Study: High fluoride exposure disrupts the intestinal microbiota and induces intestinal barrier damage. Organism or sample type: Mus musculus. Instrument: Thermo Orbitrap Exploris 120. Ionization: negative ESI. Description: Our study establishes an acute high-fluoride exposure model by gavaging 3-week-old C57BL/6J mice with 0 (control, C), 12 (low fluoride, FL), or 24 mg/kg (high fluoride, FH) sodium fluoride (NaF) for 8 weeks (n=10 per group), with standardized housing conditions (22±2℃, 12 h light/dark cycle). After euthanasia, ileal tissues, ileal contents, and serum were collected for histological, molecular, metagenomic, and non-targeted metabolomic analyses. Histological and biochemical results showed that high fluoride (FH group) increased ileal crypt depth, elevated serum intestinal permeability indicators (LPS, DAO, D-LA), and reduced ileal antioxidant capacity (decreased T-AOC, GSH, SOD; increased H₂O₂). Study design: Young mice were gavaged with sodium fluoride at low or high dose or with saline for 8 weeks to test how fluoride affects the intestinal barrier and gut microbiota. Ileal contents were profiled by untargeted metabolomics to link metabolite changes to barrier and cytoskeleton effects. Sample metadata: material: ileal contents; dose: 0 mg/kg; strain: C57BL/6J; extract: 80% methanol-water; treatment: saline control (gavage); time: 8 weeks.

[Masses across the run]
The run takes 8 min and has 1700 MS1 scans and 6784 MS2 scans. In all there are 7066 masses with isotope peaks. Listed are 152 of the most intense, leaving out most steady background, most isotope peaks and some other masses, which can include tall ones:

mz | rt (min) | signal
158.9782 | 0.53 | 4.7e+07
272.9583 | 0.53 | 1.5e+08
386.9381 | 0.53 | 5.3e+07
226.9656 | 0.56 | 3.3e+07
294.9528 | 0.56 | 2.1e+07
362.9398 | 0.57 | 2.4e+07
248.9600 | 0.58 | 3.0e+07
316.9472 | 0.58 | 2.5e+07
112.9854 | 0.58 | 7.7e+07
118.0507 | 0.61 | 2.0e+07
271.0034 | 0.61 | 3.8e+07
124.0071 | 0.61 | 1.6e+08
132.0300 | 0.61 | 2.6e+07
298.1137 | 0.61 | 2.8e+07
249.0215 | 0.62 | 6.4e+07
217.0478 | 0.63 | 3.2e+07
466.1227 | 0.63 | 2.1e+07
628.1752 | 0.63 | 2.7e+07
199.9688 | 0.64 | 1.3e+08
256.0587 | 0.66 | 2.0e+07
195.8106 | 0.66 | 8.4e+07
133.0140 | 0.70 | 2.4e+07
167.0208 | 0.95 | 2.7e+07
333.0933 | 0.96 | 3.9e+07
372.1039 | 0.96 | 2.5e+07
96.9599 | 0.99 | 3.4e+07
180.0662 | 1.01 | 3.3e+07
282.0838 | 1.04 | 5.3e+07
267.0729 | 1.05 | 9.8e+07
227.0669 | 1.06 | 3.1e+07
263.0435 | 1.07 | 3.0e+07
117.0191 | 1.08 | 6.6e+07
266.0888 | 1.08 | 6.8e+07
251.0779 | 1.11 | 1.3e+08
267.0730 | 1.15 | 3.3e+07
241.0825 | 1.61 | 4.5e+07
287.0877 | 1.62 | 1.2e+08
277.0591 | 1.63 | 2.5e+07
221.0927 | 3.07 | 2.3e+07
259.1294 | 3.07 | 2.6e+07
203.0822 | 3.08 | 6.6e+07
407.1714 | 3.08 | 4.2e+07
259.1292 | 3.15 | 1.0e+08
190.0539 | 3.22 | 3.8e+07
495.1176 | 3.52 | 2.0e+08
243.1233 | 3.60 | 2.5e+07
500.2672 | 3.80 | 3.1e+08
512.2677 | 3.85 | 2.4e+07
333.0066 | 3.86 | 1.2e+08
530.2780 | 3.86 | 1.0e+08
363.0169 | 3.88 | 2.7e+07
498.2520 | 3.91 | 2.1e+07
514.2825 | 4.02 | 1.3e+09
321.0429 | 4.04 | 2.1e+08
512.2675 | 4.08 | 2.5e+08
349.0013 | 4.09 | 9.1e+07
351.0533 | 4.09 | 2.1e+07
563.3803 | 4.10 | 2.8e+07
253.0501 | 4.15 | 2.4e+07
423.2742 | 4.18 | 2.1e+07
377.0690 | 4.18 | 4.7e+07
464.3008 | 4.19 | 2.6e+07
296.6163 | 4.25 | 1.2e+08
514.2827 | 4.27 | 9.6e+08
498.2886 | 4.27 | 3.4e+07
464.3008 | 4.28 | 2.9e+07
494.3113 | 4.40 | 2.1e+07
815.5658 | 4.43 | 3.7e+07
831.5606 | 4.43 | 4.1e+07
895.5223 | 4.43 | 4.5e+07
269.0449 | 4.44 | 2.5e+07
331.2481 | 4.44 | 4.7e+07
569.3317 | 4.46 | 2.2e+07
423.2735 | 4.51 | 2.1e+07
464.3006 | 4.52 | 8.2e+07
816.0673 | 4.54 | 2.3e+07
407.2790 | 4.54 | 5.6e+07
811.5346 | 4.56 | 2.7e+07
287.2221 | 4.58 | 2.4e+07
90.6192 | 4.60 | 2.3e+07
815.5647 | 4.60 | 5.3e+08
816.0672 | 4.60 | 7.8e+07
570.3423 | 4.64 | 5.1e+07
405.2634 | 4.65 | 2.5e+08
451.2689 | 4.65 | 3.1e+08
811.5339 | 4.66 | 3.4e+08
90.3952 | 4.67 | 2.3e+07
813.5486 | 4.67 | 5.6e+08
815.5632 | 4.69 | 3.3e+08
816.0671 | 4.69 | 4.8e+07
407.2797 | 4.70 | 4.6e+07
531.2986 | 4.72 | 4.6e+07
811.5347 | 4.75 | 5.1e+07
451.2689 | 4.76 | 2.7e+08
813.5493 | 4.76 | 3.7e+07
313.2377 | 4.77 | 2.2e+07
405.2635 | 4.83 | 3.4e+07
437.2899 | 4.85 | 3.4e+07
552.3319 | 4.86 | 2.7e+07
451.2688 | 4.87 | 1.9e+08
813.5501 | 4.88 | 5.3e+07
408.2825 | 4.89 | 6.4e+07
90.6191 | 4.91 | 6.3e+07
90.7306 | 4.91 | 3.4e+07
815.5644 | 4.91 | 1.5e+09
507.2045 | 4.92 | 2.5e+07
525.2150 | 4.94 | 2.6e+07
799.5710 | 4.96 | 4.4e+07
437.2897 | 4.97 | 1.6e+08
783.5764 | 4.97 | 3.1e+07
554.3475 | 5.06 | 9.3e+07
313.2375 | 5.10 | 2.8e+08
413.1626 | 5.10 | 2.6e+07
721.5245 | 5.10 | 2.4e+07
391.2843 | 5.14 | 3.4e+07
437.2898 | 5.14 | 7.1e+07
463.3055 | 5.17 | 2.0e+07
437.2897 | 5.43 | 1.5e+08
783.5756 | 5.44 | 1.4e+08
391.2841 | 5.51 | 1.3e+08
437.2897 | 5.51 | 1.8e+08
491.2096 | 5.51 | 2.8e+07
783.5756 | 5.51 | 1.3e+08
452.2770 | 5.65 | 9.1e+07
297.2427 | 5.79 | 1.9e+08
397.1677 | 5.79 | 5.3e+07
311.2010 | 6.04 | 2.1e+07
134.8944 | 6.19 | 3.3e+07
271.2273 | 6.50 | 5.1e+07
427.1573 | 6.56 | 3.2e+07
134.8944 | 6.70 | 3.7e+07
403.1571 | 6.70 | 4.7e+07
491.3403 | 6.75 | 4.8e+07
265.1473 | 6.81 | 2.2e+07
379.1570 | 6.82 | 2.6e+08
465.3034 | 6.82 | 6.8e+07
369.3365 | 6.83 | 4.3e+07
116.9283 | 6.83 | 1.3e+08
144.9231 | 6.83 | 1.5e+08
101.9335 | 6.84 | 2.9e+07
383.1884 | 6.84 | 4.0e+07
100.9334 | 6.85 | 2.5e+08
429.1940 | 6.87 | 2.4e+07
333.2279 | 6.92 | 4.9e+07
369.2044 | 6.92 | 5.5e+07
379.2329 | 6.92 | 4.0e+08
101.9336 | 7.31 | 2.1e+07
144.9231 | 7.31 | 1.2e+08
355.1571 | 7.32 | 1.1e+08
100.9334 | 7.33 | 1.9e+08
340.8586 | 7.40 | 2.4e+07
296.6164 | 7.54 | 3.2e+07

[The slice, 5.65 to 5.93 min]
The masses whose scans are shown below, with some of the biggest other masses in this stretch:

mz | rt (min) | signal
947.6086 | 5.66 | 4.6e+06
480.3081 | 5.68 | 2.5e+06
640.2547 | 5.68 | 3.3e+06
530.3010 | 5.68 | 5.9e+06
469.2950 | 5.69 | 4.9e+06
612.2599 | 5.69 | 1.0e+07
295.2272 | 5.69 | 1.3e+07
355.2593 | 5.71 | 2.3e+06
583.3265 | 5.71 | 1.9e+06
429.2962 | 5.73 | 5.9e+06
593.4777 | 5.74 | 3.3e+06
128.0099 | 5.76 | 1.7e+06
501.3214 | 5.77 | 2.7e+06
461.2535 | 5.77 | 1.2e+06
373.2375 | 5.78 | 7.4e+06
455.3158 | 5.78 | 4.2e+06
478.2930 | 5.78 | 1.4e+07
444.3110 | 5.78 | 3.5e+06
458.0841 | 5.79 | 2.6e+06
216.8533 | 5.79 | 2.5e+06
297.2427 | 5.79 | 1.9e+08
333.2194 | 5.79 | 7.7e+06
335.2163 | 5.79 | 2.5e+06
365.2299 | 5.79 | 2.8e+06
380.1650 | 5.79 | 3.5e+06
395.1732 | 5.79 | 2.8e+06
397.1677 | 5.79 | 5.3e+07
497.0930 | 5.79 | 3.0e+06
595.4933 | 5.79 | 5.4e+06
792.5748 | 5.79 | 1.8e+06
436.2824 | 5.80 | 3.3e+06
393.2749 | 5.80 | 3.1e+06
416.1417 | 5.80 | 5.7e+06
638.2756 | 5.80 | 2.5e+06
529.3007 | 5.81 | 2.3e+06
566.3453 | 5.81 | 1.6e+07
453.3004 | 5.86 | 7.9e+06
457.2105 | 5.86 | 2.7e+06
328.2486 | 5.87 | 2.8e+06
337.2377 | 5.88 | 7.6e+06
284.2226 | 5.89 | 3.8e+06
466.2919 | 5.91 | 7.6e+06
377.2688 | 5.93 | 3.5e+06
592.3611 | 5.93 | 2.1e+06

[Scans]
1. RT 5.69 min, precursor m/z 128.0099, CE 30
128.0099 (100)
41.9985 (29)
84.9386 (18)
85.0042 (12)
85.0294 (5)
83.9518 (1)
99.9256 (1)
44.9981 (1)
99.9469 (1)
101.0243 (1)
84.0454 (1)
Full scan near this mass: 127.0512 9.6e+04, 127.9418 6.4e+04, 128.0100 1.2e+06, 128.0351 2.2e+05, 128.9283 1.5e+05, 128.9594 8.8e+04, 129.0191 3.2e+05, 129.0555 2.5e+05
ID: Ion formula C3H2N3O3-; adduct and structure open. (p = 1.00).
Fragment ions: 41.9985 CNO- (loss of C2H2N2O2); 85.0042 C2HN2O2- (loss of HNCO); 128.0099 C3H2N3O3- precursor

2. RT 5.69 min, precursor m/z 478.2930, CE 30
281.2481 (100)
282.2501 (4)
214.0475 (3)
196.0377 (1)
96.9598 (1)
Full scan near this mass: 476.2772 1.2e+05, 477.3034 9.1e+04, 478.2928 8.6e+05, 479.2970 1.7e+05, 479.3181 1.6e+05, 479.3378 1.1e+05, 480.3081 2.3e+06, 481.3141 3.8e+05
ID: Lipid: LPE 18:1 (C23H46NO7P, [M-H]-). The chain is known only by its carbons and double bonds.
Fragment ions: 281.2481 C18H33O2-

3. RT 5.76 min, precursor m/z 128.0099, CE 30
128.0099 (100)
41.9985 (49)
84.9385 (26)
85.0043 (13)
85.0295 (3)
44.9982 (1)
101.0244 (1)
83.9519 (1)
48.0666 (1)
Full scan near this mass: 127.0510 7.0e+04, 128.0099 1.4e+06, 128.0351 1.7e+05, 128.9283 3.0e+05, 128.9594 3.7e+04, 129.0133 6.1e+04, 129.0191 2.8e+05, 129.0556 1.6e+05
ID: Ion formula C3H2N3O3-; adduct and structure open. (p = 1.00).
Fragment ions: 41.9985 CNO- (loss of C2H2N2O2); 85.0043 C2HN2O2- (loss of HNCO); 128.0099 C3H2N3O3- precursor

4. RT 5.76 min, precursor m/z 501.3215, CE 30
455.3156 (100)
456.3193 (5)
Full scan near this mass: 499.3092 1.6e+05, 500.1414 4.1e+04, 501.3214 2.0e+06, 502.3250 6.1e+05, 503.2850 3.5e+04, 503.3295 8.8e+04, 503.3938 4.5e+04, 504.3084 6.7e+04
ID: Tentative composition C30H45O6-. (p = 0.86).
Fragment ions: 455.3156 C29H43O4- (loss of CH2O2)

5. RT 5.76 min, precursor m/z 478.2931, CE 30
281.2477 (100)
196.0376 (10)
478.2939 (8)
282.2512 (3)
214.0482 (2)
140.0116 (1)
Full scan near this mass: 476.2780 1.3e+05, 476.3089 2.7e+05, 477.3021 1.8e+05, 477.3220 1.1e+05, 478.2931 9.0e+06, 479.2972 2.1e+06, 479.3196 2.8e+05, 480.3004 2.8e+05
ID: Level 3: LPE 18:1 | C23H46NO7P | [M-H]-.
Fragment ions: 196.0376 C5H11NO5P-; 281.2477 C18H33O2-; 478.2939 C23H45NO7P- precursor

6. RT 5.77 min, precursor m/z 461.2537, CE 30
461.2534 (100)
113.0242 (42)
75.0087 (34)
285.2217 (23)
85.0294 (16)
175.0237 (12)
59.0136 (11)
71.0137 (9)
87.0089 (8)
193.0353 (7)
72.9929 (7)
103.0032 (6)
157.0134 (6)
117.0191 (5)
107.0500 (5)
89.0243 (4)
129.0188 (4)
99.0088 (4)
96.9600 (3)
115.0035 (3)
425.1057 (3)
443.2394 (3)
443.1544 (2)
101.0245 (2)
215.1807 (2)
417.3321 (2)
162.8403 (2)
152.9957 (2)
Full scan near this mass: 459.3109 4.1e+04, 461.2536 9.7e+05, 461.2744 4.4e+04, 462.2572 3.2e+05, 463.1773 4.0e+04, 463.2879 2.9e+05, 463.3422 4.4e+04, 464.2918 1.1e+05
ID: Tentative composition C26H37O7-. (p = 0.65).
Fragment ions: 59.0136 C2H3O2-; 71.0137 C3H3O2-; 72.9929 C2HO3-; 75.0087 C2H3O3-; 85.0294 C4H5O2-; 87.0089 C3H3O3-; 89.0243 C3H5O3-; 99.0088 C4H3O3-; 101.0245 C4H5O3-; 103.0032 C3H3O4-; 107.0500 C7H7O-; 113.0242 C5H5O3-; 115.0035 C4H3O4-; 117.0191 C4H5O4-; 129.0188 C5H5O4-; 157.0134 C6H5O5-; 175.0237 C6H7O6-; 193.0353 C6H9O7-; 215.1807 C16H23-; 285.2217 C20H29O-; 461.2534 C26H37O7- precursor

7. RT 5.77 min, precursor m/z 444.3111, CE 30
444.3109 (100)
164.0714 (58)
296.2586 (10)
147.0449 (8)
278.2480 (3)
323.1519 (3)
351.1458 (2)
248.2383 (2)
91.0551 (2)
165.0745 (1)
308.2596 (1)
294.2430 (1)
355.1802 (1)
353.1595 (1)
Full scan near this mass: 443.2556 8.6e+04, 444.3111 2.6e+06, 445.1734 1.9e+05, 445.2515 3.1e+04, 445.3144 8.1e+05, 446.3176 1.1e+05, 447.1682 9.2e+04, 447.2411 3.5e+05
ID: C27H42NO4-; most likely C27H43NO4 as [M-H]-. No structure assigned. (p = 0.99). Likely class: Carboxylic acids and derivatives.
Fragment ions: 147.0449 C9H7O2-; 164.0714 C9H10NO2-; 248.2383 C17H30N-; 278.2480 C18H32NO-; 296.2586 C18H34NO2-; 444.3109 C27H42NO4- precursor

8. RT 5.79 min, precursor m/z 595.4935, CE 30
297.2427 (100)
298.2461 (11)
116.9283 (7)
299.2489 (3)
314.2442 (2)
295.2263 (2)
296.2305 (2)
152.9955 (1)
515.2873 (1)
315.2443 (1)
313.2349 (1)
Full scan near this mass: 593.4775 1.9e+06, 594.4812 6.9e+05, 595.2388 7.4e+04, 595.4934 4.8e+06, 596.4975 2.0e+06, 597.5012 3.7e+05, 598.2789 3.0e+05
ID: Ion formula C36H67O6-; adduct and structure open. (p = 0.99). Likely class: Fatty Acyls.
Fragment ions: 297.2427 C18H33O3-

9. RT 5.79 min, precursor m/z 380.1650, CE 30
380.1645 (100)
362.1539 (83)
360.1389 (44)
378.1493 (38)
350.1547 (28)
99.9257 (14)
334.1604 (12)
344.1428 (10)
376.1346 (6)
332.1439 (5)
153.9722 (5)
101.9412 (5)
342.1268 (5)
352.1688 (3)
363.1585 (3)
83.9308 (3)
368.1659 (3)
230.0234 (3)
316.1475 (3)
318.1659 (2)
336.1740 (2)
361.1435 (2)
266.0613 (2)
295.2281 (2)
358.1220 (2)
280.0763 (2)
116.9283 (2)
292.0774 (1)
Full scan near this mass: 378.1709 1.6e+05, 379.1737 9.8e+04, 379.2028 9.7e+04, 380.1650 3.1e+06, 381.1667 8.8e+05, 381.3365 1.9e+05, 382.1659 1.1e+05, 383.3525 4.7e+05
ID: Formula only (level 4): ion C26H22NO2-; adduct uncertain.
Fragment ions: 332.1439 C25H18N- (loss of CH4O2); 334.1604 C25H20N- (loss of CH2O2); 344.1428 C26H18N- (loss of 2 H2O); 350.1547 C25H20NO- (loss of CH2O); 362.1539 C26H20NO- (loss of H2O); 380.1645 C26H22NO2- precursor

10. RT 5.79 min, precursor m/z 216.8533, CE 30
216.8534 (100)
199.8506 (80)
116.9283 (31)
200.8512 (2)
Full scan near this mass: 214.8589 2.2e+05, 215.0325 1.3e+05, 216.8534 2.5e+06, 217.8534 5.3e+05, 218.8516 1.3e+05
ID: Reads as inorganic or metal-containing ion. (p = 0.80)

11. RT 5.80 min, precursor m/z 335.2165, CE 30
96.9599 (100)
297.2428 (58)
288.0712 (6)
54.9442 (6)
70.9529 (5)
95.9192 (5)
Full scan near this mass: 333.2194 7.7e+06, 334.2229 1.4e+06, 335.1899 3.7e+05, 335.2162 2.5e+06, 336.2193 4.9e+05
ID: Tentative composition C18H34ClO3-. The selected precursor is its M+2 isotope peak.

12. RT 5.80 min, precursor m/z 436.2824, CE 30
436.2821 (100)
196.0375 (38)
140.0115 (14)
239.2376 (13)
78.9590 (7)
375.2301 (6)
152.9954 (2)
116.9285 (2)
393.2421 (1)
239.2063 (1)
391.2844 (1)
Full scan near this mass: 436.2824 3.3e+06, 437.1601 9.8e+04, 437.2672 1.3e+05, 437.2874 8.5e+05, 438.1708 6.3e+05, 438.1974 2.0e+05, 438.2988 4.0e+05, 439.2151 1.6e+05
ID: Ion formula C21H43NO6P-; adduct and structure open. (p = 1.00). Likely class: Glycerophospholipids.
Fragment ions: 78.9590 O3P-; 140.0115 C2H7NO4P-; 152.9954 C3H6O5P-; 196.0375 C5H11NO5P-; 239.2376 C16H31O-; 375.2301 C19H36O5P- (loss of C2H7NO); 436.2821 C21H43NO6P- precursor

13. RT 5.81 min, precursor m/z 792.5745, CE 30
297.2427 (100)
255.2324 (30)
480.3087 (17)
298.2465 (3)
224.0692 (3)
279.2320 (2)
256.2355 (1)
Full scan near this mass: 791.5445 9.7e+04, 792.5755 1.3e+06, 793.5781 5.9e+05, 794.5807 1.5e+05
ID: Tentative composition C42H83NO10P-. (p = 0.78). Likely class: Glycerophospholipids.
Fragment ions: 255.2324 C16H31O2-; 297.2427 C18H33O3-; 480.3087 C23H47NO7P-

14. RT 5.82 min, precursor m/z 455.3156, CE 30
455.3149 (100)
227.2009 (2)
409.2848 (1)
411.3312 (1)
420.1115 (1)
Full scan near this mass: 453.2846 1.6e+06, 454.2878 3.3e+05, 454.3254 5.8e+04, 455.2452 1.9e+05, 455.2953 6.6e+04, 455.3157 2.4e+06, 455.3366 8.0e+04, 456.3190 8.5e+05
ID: Tentative composition C29H43O4-. This ion alone may not settle the call.

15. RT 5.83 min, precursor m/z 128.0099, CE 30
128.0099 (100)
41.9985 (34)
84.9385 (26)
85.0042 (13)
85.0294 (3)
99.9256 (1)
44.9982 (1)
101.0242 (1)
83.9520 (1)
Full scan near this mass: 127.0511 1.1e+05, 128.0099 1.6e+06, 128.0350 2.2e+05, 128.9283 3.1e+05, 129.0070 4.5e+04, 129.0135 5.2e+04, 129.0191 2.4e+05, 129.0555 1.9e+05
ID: Ion formula C3H2N3O3-; adduct and structure open. (p = 1.00).
Fragment ions: 41.9985 CNO- (loss of C2H2N2O2); 85.0042 C2HN2O2- (loss of HNCO); 128.0099 C3H2N3O3- precursor

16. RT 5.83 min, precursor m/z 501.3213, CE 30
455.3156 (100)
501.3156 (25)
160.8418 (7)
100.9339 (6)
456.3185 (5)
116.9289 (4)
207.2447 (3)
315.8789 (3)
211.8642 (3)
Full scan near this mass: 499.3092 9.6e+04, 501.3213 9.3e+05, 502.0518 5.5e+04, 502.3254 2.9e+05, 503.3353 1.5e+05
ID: Tentative composition C30H45O6-. This scan alone may not settle the call. (p = 0.84).
Fragment ions: 455.3156 C29H43O4- (loss of CH2O2); 501.3156 C30H45O6- precursor

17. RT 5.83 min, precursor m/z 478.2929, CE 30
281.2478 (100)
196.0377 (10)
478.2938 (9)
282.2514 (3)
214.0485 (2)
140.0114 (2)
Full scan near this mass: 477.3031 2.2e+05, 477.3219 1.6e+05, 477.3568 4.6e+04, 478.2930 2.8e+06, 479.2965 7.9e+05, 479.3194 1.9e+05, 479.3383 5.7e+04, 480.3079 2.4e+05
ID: Level 3: LPE 18:1 | C23H46NO7P | [M-H]-.
Fragment ions: 196.0377 C5H11NO5P-; 281.2478 C18H33O2-; 478.2938 C23H45NO7P- precursor

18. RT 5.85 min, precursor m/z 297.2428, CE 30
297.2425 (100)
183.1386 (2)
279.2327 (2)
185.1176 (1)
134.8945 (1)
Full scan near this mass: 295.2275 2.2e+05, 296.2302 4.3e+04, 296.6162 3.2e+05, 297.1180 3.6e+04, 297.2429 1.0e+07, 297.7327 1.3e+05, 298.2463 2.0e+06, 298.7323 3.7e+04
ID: Ion formula C18H33O3-; adduct and structure open. (p = 0.99). Likely class: Fatty Acyls.
Fragment ions: 183.1386 C11H19O2-; 185.1176 C10H17O3-; 279.2327 C18H31O2- (loss of H2O); 297.2425 C18H33O3- precursor

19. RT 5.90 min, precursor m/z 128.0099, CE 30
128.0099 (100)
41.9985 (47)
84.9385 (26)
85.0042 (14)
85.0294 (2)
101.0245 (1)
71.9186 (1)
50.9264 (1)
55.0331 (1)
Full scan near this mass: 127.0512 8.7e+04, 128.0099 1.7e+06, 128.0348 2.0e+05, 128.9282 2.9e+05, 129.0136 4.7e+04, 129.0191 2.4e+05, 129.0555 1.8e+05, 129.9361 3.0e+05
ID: Ion formula C3H2N3O3-; adduct and structure open. (p = 1.00).
Fragment ions: 41.9985 CNO- (loss of C2H2N2O2); 85.0042 C2HN2O2- (loss of HNCO); 128.0099 C3H2N3O3- precursor

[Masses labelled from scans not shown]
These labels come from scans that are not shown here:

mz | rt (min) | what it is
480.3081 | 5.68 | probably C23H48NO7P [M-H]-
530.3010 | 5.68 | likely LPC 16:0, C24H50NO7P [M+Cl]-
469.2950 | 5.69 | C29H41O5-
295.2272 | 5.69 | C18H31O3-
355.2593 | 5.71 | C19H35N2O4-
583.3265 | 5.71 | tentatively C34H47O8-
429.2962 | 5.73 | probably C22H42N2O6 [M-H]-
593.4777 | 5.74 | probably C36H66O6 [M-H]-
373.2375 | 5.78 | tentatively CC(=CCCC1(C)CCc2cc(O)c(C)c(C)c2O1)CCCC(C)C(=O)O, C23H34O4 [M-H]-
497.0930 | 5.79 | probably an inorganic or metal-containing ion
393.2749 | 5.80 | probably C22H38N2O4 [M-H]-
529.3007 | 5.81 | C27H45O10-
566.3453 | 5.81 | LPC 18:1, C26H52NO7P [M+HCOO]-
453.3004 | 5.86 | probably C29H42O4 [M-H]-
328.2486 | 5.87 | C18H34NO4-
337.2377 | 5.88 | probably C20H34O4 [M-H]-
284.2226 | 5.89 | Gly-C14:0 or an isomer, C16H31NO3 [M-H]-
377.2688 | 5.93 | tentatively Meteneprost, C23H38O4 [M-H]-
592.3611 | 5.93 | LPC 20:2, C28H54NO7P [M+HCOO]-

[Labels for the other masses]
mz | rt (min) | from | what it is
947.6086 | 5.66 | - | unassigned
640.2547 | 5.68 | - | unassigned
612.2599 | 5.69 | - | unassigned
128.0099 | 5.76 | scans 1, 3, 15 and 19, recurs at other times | C3H2N3O3- (perhaps background, or a peak's tail)
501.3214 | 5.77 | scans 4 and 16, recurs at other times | tentatively C30H45O6- (perhaps background, or a peak's tail)
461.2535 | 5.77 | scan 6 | tentatively C26H37O7-
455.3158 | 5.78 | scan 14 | tentatively C29H43O4-
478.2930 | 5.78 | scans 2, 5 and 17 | LPE 18:1, C23H46NO7P [M-H]-
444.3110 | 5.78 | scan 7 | probably C27H43NO4 [M-H]-
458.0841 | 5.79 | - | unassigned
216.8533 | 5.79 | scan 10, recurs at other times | probably an inorganic or metal-containing ion (perhaps background, or a peak's tail)
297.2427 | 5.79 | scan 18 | C18H33O3-, which with 333.2194, 365.2299 and 595.4933 fits [M-H]- of C18H34O3
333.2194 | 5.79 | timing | probably [M+Cl]- of the molecule that gives 297.2427 (C18H34O3)
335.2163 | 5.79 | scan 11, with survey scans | probably an isotope peak of 333.2194
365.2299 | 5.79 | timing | probably [M-H+HCOONa]- of the molecule that gives 297.2427 (C18H34O3)
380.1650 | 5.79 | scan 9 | C26H22NO2-
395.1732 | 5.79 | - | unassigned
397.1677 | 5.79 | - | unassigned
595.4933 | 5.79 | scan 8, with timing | probably [2M-H]- of the molecule that gives 297.2427 (C18H34O3)
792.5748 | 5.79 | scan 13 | tentatively C42H83NO10P-
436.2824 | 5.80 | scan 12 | C21H43NO6P-
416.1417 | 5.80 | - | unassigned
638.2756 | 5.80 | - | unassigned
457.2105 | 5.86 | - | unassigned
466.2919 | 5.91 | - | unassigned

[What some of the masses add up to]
- At 5.79 min, 4 masses probably come from one molecule, C18H34O3: 297.2427 [M-H]-, 333.2194 [M+Cl]-, 365.2299 [M-H+HCOONa]- and 595.4933 [2M-H]-.